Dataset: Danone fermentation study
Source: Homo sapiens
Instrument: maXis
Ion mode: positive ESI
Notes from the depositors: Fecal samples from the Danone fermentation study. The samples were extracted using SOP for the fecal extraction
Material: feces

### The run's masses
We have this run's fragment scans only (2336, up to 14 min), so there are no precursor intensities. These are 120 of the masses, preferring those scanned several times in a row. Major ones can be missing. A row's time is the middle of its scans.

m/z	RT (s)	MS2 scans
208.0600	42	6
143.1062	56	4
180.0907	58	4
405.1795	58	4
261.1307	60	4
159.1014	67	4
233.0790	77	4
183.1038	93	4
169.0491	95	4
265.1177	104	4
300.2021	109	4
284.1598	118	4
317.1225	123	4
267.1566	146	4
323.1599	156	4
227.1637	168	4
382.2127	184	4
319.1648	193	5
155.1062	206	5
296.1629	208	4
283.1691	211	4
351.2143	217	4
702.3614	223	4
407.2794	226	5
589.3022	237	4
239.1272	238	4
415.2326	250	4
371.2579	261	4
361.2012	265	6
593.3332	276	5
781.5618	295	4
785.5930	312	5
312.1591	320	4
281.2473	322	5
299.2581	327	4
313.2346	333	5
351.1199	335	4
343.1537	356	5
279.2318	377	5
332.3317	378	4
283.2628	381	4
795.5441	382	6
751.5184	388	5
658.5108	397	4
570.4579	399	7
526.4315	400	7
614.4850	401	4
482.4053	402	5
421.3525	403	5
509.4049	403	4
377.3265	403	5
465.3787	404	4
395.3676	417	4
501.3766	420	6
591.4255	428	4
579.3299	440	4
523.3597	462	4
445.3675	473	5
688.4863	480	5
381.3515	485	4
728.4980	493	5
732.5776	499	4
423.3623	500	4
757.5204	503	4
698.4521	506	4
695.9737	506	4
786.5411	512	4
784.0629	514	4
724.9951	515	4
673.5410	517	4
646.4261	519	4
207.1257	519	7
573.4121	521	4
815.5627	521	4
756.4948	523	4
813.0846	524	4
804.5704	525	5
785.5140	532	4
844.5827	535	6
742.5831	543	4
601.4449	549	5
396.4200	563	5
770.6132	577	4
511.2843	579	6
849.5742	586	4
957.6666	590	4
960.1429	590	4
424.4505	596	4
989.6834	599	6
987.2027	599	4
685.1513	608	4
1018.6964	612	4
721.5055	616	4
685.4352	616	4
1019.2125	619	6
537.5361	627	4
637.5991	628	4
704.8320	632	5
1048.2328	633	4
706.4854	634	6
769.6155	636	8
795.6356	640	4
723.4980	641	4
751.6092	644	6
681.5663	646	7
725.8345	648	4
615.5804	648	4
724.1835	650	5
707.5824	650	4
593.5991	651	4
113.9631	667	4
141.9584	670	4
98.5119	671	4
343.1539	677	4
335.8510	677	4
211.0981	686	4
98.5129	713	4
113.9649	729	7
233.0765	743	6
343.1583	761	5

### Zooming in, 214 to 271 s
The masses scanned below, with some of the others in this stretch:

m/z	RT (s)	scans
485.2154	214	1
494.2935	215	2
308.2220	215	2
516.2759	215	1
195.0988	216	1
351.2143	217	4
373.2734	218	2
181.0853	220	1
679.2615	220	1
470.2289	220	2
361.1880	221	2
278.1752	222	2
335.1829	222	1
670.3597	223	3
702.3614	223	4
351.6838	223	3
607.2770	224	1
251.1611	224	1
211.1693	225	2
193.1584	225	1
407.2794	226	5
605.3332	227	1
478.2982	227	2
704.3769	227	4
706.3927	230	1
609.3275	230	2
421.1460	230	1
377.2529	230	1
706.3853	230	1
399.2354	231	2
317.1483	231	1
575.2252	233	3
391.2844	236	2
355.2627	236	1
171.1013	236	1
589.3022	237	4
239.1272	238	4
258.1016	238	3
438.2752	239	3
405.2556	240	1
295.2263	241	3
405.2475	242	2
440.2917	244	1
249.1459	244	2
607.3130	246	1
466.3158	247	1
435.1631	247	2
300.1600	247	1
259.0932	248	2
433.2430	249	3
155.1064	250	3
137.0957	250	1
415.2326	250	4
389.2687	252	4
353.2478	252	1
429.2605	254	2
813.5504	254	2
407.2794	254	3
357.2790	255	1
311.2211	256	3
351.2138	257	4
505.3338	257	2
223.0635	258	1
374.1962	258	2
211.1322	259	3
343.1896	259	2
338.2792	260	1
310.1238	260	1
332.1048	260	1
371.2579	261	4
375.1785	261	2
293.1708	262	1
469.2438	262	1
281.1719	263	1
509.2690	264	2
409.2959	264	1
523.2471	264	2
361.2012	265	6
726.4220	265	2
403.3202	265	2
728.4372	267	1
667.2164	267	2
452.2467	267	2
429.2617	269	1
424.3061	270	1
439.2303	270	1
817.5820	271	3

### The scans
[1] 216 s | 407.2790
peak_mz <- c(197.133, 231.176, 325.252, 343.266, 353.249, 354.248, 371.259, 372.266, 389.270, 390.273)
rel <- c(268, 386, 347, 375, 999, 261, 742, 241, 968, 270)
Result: Composition C24H39O5+; not identified further. This scan alone may not settle the call.

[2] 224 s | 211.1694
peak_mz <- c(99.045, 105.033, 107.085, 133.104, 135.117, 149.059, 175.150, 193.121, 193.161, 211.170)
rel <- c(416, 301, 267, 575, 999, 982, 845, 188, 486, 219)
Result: Composition C13H23O2+; not identified further. This scan alone may not settle the call.

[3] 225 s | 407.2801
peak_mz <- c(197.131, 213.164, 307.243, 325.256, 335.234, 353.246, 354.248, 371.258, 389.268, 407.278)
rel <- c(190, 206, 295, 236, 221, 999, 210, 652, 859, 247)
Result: Mass differences fit H2O to 389.268, 2 H2O to 371.258. Assigned ions: 389.268 C24H37O4+, 353.246 C24H33O2+. Tentatively 3-alpha-7-beta-12-keto, CC(CCC(=O)O)C1CCC2C3C(O)CC4CC(O)CCC4(C)C3CC(=O)C12C (C24H38O5, [M+H]+). Class: Steroids and steroid derivatives.
Chance of each structure for C24H38O5 [M+H]+: 3-alpha-7-beta-12-keto, CC(CCC(=O)O)C1CCC2C3C(O)CC4CC(O)CCC4(C)C3CC(=O)C12C: 55% | 3alpha,12beta-Dihydroxy-11-oxo-5beta-cholan-24-oic Acid, CC(CCC(=O)O)C1CCC2C3CCC4CC(O)CCC4(C)C3C(=O)C(O)C12C: 5% | CC(CCC(=O)O)C1CC(=O)C2C3CCC4CC(O)CCC4(C)C3CC(O)C12C: 4% | something else: 36%

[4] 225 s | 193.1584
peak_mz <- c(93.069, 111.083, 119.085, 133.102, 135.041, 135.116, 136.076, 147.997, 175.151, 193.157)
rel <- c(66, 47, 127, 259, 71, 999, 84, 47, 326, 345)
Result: Likely formula C13H20O ([M+H]+, ion C13H21O+). This scan alone may not settle the call.
Chance of each structure for C13H20O [M+H]+: 1-(3-methyl-6-prop-1-en-2-ylcyclohex-2-en-1-yl)propan-2-one, C=C(C)C1CCC(C)=CC1CC(C)=O: 8% | CC(=O)CCC1=C(C)C=CCC1(C)C: 7% | something else: 85%

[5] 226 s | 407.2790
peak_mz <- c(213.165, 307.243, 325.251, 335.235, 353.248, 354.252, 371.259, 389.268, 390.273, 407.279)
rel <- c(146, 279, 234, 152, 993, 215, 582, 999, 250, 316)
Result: Mass differences fit H2O to 389.268. Composition C24H39O5+; not identified further. This scan alone may not settle the call.

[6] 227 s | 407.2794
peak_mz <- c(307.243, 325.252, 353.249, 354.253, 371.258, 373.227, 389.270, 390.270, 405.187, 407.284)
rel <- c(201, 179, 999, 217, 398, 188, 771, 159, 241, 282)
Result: Mass differences fit 2 H2O to 371.258. Peaks explained: 371.258 C24H35O3+, 325.252 C23H33O+. Likely formula C24H38O5 ([M+H]+, ion C24H39O5+).

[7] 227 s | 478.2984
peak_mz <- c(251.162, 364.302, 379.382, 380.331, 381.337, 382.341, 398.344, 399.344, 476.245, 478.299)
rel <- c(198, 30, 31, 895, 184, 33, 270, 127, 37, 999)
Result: Best ion formula, uncertain: C27H44NO4S+.

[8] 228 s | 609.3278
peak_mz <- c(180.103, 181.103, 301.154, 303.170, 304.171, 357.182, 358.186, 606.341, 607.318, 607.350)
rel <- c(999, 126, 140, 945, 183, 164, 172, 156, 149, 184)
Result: Assigned ions: 358.186 C17H28NO7+, 303.170 C17H23N2O3+, 301.154 C17H21N2O3+. Likely formula C33H44N4O7 ([M+H]+, ion C33H45N4O7+).

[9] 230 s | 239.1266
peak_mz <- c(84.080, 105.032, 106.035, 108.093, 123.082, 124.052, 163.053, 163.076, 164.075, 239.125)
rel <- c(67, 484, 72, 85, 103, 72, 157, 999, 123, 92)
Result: Likely formula C13H18O4 ([M+H]+, ion C13H19O4+). Class: Benzene and substituted derivatives. This scan alone may not settle the call.
Chance of each structure for C13H18O4 [M+H]+: 1-(2-hydroxypropoxy)propan-2-yl benzoate, CC(O)COCC(C)OC(=O)c1ccccc1: 29% | 3-(3-hydroxypropoxy)propyl benzoate, O=C(OCCCOCCCO)c1ccccc1: 10% | 2-(2-hydroxypropoxy)propyl benzoate, CC(O)COC(C)COC(=O)c1ccccc1: 5% | 1-(1-hydroxypropan-2-yloxy)propan-2-yl benzoate, CC(CO)OCC(C)OC(=O)c1ccccc1: 5% | 2-(1-hydroxypropan-2-yloxy)propyl benzoate, CC(CO)OC(C)COC(=O)c1ccccc1: 3% | something else: 48%

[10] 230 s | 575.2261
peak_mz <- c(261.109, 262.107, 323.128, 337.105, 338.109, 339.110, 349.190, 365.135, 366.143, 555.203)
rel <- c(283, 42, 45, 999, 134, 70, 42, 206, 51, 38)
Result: Peaks explained: 365.135 C20H22NaO5+, 323.128 C20H19O4+, 261.109 C13H18NaO4+. Best ion formula, uncertain: C31H36NaO9+.

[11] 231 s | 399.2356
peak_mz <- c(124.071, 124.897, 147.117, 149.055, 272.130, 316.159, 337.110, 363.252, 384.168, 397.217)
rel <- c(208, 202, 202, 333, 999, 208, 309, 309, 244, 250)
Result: Fragments with one fitting formula: 147.117 C11H15+. No confident formula. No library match.

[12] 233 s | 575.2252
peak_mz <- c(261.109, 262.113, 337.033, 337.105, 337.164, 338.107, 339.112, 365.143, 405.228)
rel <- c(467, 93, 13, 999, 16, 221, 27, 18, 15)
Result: Assigned product ions: 337.105 C18H18NaO5+, 261.109 C13H18NaO4+. Best ion formula, uncertain: C31H36NaO9+.

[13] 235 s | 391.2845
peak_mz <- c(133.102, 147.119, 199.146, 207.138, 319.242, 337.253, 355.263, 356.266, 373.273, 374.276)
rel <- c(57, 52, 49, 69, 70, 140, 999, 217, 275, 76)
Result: Mass differences fit H2O to 373.273, 2 H2O to 355.263, 3 H2O to 337.253. Assigned ions: 373.273 C24H37O3+, 355.263 C24H35O2+, 319.242 C24H31+, 207.138 C13H19O2+. [M+H-H2O]+ of C24H40O5; probably cholic acid, CC(CCC(=O)O)C1CCC2C3C(O)CC4CC(O)CCC4(C)C3CC(O)C12C or a near isomer. Class: Steroids and steroid derivatives.
Chance of each structure: cholic acid, CC(CCC(=O)O)C1CCC2C3C(O)CC4CC(O)CCC4(C)C3CC(O)C12C as [M+H-H2O]+: 36% | CC(CCC(=O)O)C1CCC2C3CCC4CC(O)CCC4(C)C34OC4CC12C as [M+H]+: 4% | 3beta-Hydroxy-11-oxo-5beta-cholan-24-oic Acid, CC(CCC(=O)O)C1CCC2C3CCC4CC(O)CCC4(C)C3C(=O)CC12C as [M+H]+: 4% | CC(CCC(=O)O)C1CCC2C3C(O)CC4CC(O)CCC4(C)C3C(O)CC12C as [M+H-H2O]+: 4% | 3alpha,12alpha,15alpha-Trihydroxy-5beta-cholan-24-oic Acid, CC(CCC(=O)O)C1CC(O)C2C3CCC4CC(O)CCC4(C)C3CC(O)C12C as [M+H-H2O]+: 4% | something else: 48%

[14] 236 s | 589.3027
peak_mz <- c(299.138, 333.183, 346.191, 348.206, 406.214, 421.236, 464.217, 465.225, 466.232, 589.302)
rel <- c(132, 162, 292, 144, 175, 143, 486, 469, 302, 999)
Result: Likely formula C33H40N4O6 ([M+H]+, ion C33H41N4O6+). Class: Tetrapyrroles and derivatives.
Chance of each structure for C33H40N4O6 [M+H]+: CC=C1C(=CC2=NC(=Cc3[nH]c(CC4NC(=O)C(CC)=C4C)c(C)c3CCC(=O)O)C(CCC(=O)O)=C2C)NC(=O)C1C (in silico): 13% | something else: 87%

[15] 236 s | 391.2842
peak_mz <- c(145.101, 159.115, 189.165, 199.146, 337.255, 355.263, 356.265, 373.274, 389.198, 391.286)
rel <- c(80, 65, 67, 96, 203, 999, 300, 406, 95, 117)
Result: Mass differences fit H2O to 373.274, 2 H2O to 355.263. Composition C24H39O4+; not identified further. This scan alone may not settle the call.

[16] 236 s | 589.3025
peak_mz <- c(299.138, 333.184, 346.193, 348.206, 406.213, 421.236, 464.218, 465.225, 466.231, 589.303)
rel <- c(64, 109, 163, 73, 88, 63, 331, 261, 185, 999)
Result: Fragments: 466.231 C26H32N3O5+, 348.206 C22H26N3O+, 333.184 C23H25O2+, 299.138 C17H19N2O3+. Likely formula C33H40N4O6 ([M+H]+, ion C33H41N4O6+). Class: Tetrapyrroles and derivatives.
Chance of each structure for C33H40N4O6 [M+H]+: CC=C1C(=CC2=NC(=Cc3[nH]c(CC4NC(=O)C(CC)=C4C)c(C)c3CCC(=O)O)C(CCC(=O)O)=C2C)NC(=O)C1C (in silico): 13% | something else: 87%

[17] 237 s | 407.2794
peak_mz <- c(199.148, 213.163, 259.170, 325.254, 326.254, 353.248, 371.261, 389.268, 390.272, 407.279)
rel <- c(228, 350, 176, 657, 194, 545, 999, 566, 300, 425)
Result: Mass differences fit H2O to 389.268, 3 H2O to 353.248. Composition C24H39O5+; not identified further. This scan alone may not settle the call.

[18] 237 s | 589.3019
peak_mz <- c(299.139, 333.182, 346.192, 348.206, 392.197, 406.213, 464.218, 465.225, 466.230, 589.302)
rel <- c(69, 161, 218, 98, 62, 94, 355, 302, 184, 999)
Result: Assigned product ions: 464.218 C26H30N3O5+, 348.206 C22H26N3O+. Likely formula C33H40N4O6 ([M+H]+, ion C33H41N4O6+). Class: Tetrapyrroles and derivatives.
Chance of each structure for C33H40N4O6 [M+H]+: CC=C1C(=CC2=NC(=Cc3[nH]c(CC4NC(=O)C(CC)=C4C)c(C)c3CCC(=O)O)C(CCC(=O)O)=C2C)NC(=O)C1C (in silico): 13% | something else: 87%

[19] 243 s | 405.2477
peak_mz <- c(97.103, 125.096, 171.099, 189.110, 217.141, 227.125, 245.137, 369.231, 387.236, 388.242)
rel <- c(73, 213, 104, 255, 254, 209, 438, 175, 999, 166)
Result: Mass differences fit H2O to 387.236. Best ion formula, uncertain: C20H37O8+.

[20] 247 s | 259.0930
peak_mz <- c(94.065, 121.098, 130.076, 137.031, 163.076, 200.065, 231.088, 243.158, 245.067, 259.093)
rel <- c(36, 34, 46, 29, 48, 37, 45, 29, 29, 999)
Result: Best ion formula, uncertain: C13H16NaO4+. This scan alone may not settle the call.

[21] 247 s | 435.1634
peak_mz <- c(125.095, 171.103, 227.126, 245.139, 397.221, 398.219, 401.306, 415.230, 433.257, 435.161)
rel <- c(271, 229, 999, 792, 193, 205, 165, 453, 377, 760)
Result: Best ion formula, uncertain: C20H28NaO9+. This scan alone may not settle the call.

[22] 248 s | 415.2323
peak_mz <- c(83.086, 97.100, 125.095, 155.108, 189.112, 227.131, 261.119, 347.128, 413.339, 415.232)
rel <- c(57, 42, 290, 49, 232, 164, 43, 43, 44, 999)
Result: Composition C21H35O8+; not identified further. This scan alone may not settle the call.

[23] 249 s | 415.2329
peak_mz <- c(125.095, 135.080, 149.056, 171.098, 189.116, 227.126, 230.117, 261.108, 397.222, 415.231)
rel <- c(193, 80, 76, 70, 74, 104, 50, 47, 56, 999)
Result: Mass differences fit H2O to 397.222. Best ion formula, uncertain: C21H35O8+. This scan alone may not settle the call.

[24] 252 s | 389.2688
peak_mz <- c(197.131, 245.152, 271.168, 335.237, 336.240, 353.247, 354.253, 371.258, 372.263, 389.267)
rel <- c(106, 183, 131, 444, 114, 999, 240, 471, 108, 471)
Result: Mass differences fit H2O to 371.258, 2 H2O to 353.247, 3 H2O to 335.237. Assigned ions: 371.258 C24H35O3+, 353.247 C24H33O2+, 335.237 C24H31O+, 245.152 C16H21O2+. [M+H-H2O]+ of C24H38O5, probably 7-Ketodeoxycholic acid, CC(CCC(=O)O)C1CCC2C3C(=O)CC4CC(O)CCC4(C)C3CC(O)C12C. Class: Steroids and steroid derivatives.
Chance of each structure: 7-Ketodeoxycholic acid, CC(CCC(=O)O)C1CCC2C3C(=O)CC4CC(O)CCC4(C)C3CC(O)C12C as [M+H-H2O]+: 71% | CC(CCC(=O)O)C1CCC2C3=CCC4CC(O)CCC4(C)C3=CC(O)C21C as [M+H]+: 4% | something else: 25%

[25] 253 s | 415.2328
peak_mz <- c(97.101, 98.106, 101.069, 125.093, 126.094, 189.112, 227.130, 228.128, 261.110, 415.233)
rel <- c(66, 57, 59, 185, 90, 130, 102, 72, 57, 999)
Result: Composition C21H35O8+; not identified further. This scan alone may not settle the call.

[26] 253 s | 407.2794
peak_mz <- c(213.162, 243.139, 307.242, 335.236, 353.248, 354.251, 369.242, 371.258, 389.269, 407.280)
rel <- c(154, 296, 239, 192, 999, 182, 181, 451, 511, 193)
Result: Comes out with scan 24, and together they fit one molecule, C24H38O5, as [M+H-H2O]+ there and [M+H]+ here. From this scan alone: Mass differences fit H2O to 389.269, 2 H2O to 371.258, 3 H2O to 353.248. Fragments: 389.269 C24H37O4+, 371.258 C24H35O3+, 353.248 C24H33O2+. [M+H]+ of C24H38O5; probably 3-alpha-7-beta-12-keto, CC(CCC(=O)O)C1CCC2C3C(O)CC4CC(O)CCC4(C)C3CC(=O)C12C or a near isomer. Class: Steroids and steroid derivatives.
Chance of each structure for C24H38O5 [M+H]+: 3-alpha-7-beta-12-keto, CC(CCC(=O)O)C1CCC2C3C(O)CC4CC(O)CCC4(C)C3CC(=O)C12C: 29% | 3alpha,12beta-Dihydroxy-11-oxo-5beta-cholan-24-oic Acid, CC(CCC(=O)O)C1CCC2C3CCC4CC(O)CCC4(C)C3C(=O)C(O)C12C: 5% | CC(CCC(=O)O)C1CC(=O)C2C3CCC4CC(O)CCC4(C)C3CC(O)C12C: 4% | something else: 62%

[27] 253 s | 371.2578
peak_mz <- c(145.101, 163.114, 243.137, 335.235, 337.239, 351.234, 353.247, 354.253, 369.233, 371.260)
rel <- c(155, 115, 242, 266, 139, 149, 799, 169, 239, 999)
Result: Mass differences fit H2O to 353.247. Formula candidates: C24H35O3+ 0.91. If C24H35O3+: assigned ions: 353.247 C24H33O2+, 335.235 C24H31O+, 243.137 C16H19O2+, 145.101 C11H13+. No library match.

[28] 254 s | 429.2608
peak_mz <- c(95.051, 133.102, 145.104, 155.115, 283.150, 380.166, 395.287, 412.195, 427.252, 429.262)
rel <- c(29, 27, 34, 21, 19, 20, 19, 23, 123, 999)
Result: Best ion formula, uncertain: C24H38NaO5+. This scan alone may not settle the call.

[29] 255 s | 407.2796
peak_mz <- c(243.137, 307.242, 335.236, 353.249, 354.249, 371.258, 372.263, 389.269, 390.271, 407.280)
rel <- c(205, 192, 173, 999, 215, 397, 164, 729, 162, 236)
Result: Elutes with scan 24, and the two masses fit one molecule, C24H38O5, as [M+H-H2O]+ there and [M+H]+ here. That would make the ion C24H39O5+.

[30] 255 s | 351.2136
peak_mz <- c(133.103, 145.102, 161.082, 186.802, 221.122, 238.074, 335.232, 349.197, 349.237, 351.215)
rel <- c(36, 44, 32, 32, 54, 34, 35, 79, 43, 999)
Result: Best ion formula, uncertain: C18H32NaO5+. Another ion of the same compound would help confirm this.

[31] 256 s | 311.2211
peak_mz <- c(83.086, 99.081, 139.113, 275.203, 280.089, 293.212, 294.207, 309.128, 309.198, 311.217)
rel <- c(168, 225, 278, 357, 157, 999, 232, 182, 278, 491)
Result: Assigned ions: 99.081 C6H11O+, 83.086 C6H11+. Best ion formula, uncertain: C18H31O4+.

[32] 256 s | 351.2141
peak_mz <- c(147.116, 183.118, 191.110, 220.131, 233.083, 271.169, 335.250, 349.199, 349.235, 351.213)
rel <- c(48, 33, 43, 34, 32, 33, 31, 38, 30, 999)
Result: Composition C18H32NaO5+; not identified further. Another ion of the same compound would help confirm this.

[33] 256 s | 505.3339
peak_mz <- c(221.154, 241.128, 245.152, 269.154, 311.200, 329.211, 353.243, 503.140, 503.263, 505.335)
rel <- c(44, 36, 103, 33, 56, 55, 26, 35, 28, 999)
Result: Best ion formula, uncertain: C24H50NaO9+. Another ion of the same compound would help confirm this.

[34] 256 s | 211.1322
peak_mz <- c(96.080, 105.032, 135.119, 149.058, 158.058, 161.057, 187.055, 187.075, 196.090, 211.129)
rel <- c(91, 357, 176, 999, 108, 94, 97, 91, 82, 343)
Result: Likely formula C12H18O3 ([M+H]+, ion C12H19O3+). This scan alone may not settle the call.

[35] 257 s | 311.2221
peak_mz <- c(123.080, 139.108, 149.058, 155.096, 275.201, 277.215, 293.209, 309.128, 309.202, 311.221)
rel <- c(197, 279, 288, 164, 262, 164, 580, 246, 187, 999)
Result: Mass differences fit 2 H2O to 275.201. Fragment formulas: 293.209 C18H29O3+, 123.080 C8H11O+. Best ion formula, uncertain: C18H31O4+.

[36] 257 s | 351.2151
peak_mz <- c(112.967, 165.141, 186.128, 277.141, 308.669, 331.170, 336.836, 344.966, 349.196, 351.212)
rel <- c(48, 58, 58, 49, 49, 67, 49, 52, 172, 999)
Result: No confident formula. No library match.

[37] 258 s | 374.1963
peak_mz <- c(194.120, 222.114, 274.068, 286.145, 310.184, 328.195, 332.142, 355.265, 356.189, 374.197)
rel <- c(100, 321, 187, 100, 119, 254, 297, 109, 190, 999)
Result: Best ion formula, uncertain: C21H28NO5+. This scan alone may not settle the call.

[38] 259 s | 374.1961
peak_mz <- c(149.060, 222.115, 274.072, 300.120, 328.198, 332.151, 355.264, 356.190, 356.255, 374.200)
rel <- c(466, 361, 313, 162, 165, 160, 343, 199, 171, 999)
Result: No confident formula. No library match.

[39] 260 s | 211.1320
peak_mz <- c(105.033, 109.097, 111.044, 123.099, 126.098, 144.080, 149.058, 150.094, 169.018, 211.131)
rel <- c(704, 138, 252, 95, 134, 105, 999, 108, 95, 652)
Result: Composition C12H19O3+; not identified further. This scan alone may not settle the call.

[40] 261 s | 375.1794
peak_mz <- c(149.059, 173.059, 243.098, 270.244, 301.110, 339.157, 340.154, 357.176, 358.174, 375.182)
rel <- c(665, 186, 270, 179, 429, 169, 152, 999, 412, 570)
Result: Mass differences fit 2 H2O to 339.157. No confident formula. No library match.

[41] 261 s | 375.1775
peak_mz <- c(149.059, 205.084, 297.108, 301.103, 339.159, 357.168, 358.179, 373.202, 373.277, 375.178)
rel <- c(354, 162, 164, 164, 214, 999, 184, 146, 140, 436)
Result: Assigned ions: 301.103 C15H18NaO5+, 149.059 C9H9O2+. Best ion formula, uncertain: C19H28NaO6+.

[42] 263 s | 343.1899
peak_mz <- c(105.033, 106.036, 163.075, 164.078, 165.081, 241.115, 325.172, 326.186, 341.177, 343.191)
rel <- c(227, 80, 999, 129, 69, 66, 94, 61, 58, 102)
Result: Assigned ions: 163.075 C10H11O2+, 105.033 C7H5O+. Likely formula C21H26O4 ([M+H]+, ion C21H27O4+).

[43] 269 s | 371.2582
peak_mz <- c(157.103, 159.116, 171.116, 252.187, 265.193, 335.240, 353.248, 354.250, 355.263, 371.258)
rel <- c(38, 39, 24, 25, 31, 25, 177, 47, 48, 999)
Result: Composition C24H35O3+; not identified further.

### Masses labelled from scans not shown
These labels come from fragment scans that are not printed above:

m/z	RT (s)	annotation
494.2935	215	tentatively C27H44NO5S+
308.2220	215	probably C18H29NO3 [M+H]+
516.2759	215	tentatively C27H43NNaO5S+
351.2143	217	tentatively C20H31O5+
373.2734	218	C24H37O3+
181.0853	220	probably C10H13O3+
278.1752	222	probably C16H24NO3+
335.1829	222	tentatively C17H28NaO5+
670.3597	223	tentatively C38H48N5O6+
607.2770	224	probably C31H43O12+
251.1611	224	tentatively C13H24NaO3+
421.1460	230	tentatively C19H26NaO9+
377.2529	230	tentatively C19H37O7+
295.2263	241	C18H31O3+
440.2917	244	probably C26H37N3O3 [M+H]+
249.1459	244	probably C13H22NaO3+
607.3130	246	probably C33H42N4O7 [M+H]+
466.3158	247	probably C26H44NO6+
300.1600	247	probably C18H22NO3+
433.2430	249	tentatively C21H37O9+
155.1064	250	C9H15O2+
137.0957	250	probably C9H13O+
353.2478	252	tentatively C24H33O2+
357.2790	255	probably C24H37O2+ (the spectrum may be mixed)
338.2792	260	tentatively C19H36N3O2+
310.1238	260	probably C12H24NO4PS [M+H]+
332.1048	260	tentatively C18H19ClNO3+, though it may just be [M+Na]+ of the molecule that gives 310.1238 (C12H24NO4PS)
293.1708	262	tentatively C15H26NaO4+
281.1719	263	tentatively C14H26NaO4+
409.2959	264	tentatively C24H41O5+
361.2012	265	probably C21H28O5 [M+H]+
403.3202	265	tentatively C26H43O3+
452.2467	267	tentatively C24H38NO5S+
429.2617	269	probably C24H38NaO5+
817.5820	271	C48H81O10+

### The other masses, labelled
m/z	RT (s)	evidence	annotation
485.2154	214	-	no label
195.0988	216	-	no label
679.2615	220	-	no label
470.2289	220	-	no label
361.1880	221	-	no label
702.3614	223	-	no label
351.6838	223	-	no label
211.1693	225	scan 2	probably C13H23O2+
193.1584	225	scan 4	probably C13H20O [M+H]+
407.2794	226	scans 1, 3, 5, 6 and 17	tentatively 3-alpha-7-beta-12-keto, C24H38O5 [M+H]+
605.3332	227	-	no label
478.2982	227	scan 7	tentatively C27H44NO4S+
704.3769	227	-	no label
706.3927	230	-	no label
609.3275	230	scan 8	probably C33H44N4O7 [M+H]+
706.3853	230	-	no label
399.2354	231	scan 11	no label
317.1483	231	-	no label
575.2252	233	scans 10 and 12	tentatively C31H36NaO9+
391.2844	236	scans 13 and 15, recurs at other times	likely cholic acid or an isomer, C24H40O5 [M+H-H2O]+ (perhaps background, or a peak's tail)
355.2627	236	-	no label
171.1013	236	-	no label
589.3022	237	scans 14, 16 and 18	probably C33H40N4O6 [M+H]+
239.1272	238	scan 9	probably C13H18O4 [M+H]+
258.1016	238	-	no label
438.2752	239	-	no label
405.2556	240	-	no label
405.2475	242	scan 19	tentatively C20H37O8+
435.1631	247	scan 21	tentatively C20H28NaO9+
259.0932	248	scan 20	tentatively C13H16NaO4+
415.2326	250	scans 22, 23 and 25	probably C21H35O8+
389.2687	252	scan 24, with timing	likely 7-Ketodeoxycholic acid, C24H38O5 [M+H-H2O]+, though it may just be [M+H-H2O]+ of the molecule that gives 407.2794 (likely 3-alpha-7-beta-12-keto or an isomer)
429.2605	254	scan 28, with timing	probably [M+Na]+ of the molecule that gives 407.2794 (likely 3-alpha-7-beta-12-keto or an isomer)
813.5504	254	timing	probably [2M+H]+ of the molecule that gives 407.2794 (likely 3-alpha-7-beta-12-keto or an isomer)
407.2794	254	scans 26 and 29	likely 3-alpha-7-beta-12-keto or an isomer, C24H38O5 [M+H]+
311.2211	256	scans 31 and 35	tentatively C18H31O4+
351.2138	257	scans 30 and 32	tentatively C18H32NaO5+
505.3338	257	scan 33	tentatively C24H50NaO9+
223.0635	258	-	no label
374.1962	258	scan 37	tentatively C21H28NO5+
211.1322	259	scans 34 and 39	probably C12H18O3 [M+H]+
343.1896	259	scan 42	probably C21H26O4 [M+H]+
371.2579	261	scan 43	probably C24H35O3+
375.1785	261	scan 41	tentatively C19H28NaO6+
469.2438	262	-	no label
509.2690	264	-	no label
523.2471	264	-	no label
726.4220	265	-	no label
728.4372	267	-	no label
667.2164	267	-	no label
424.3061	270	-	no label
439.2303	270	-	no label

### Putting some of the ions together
- At 254 s, 3 masses probably come from one molecule, likely 3-alpha-7-beta-12-keto or an isomer (C24H38O5): 407.2794 [M+H]+, 429.2605 [M+Na]+ and 813.5504 [2M+H]+.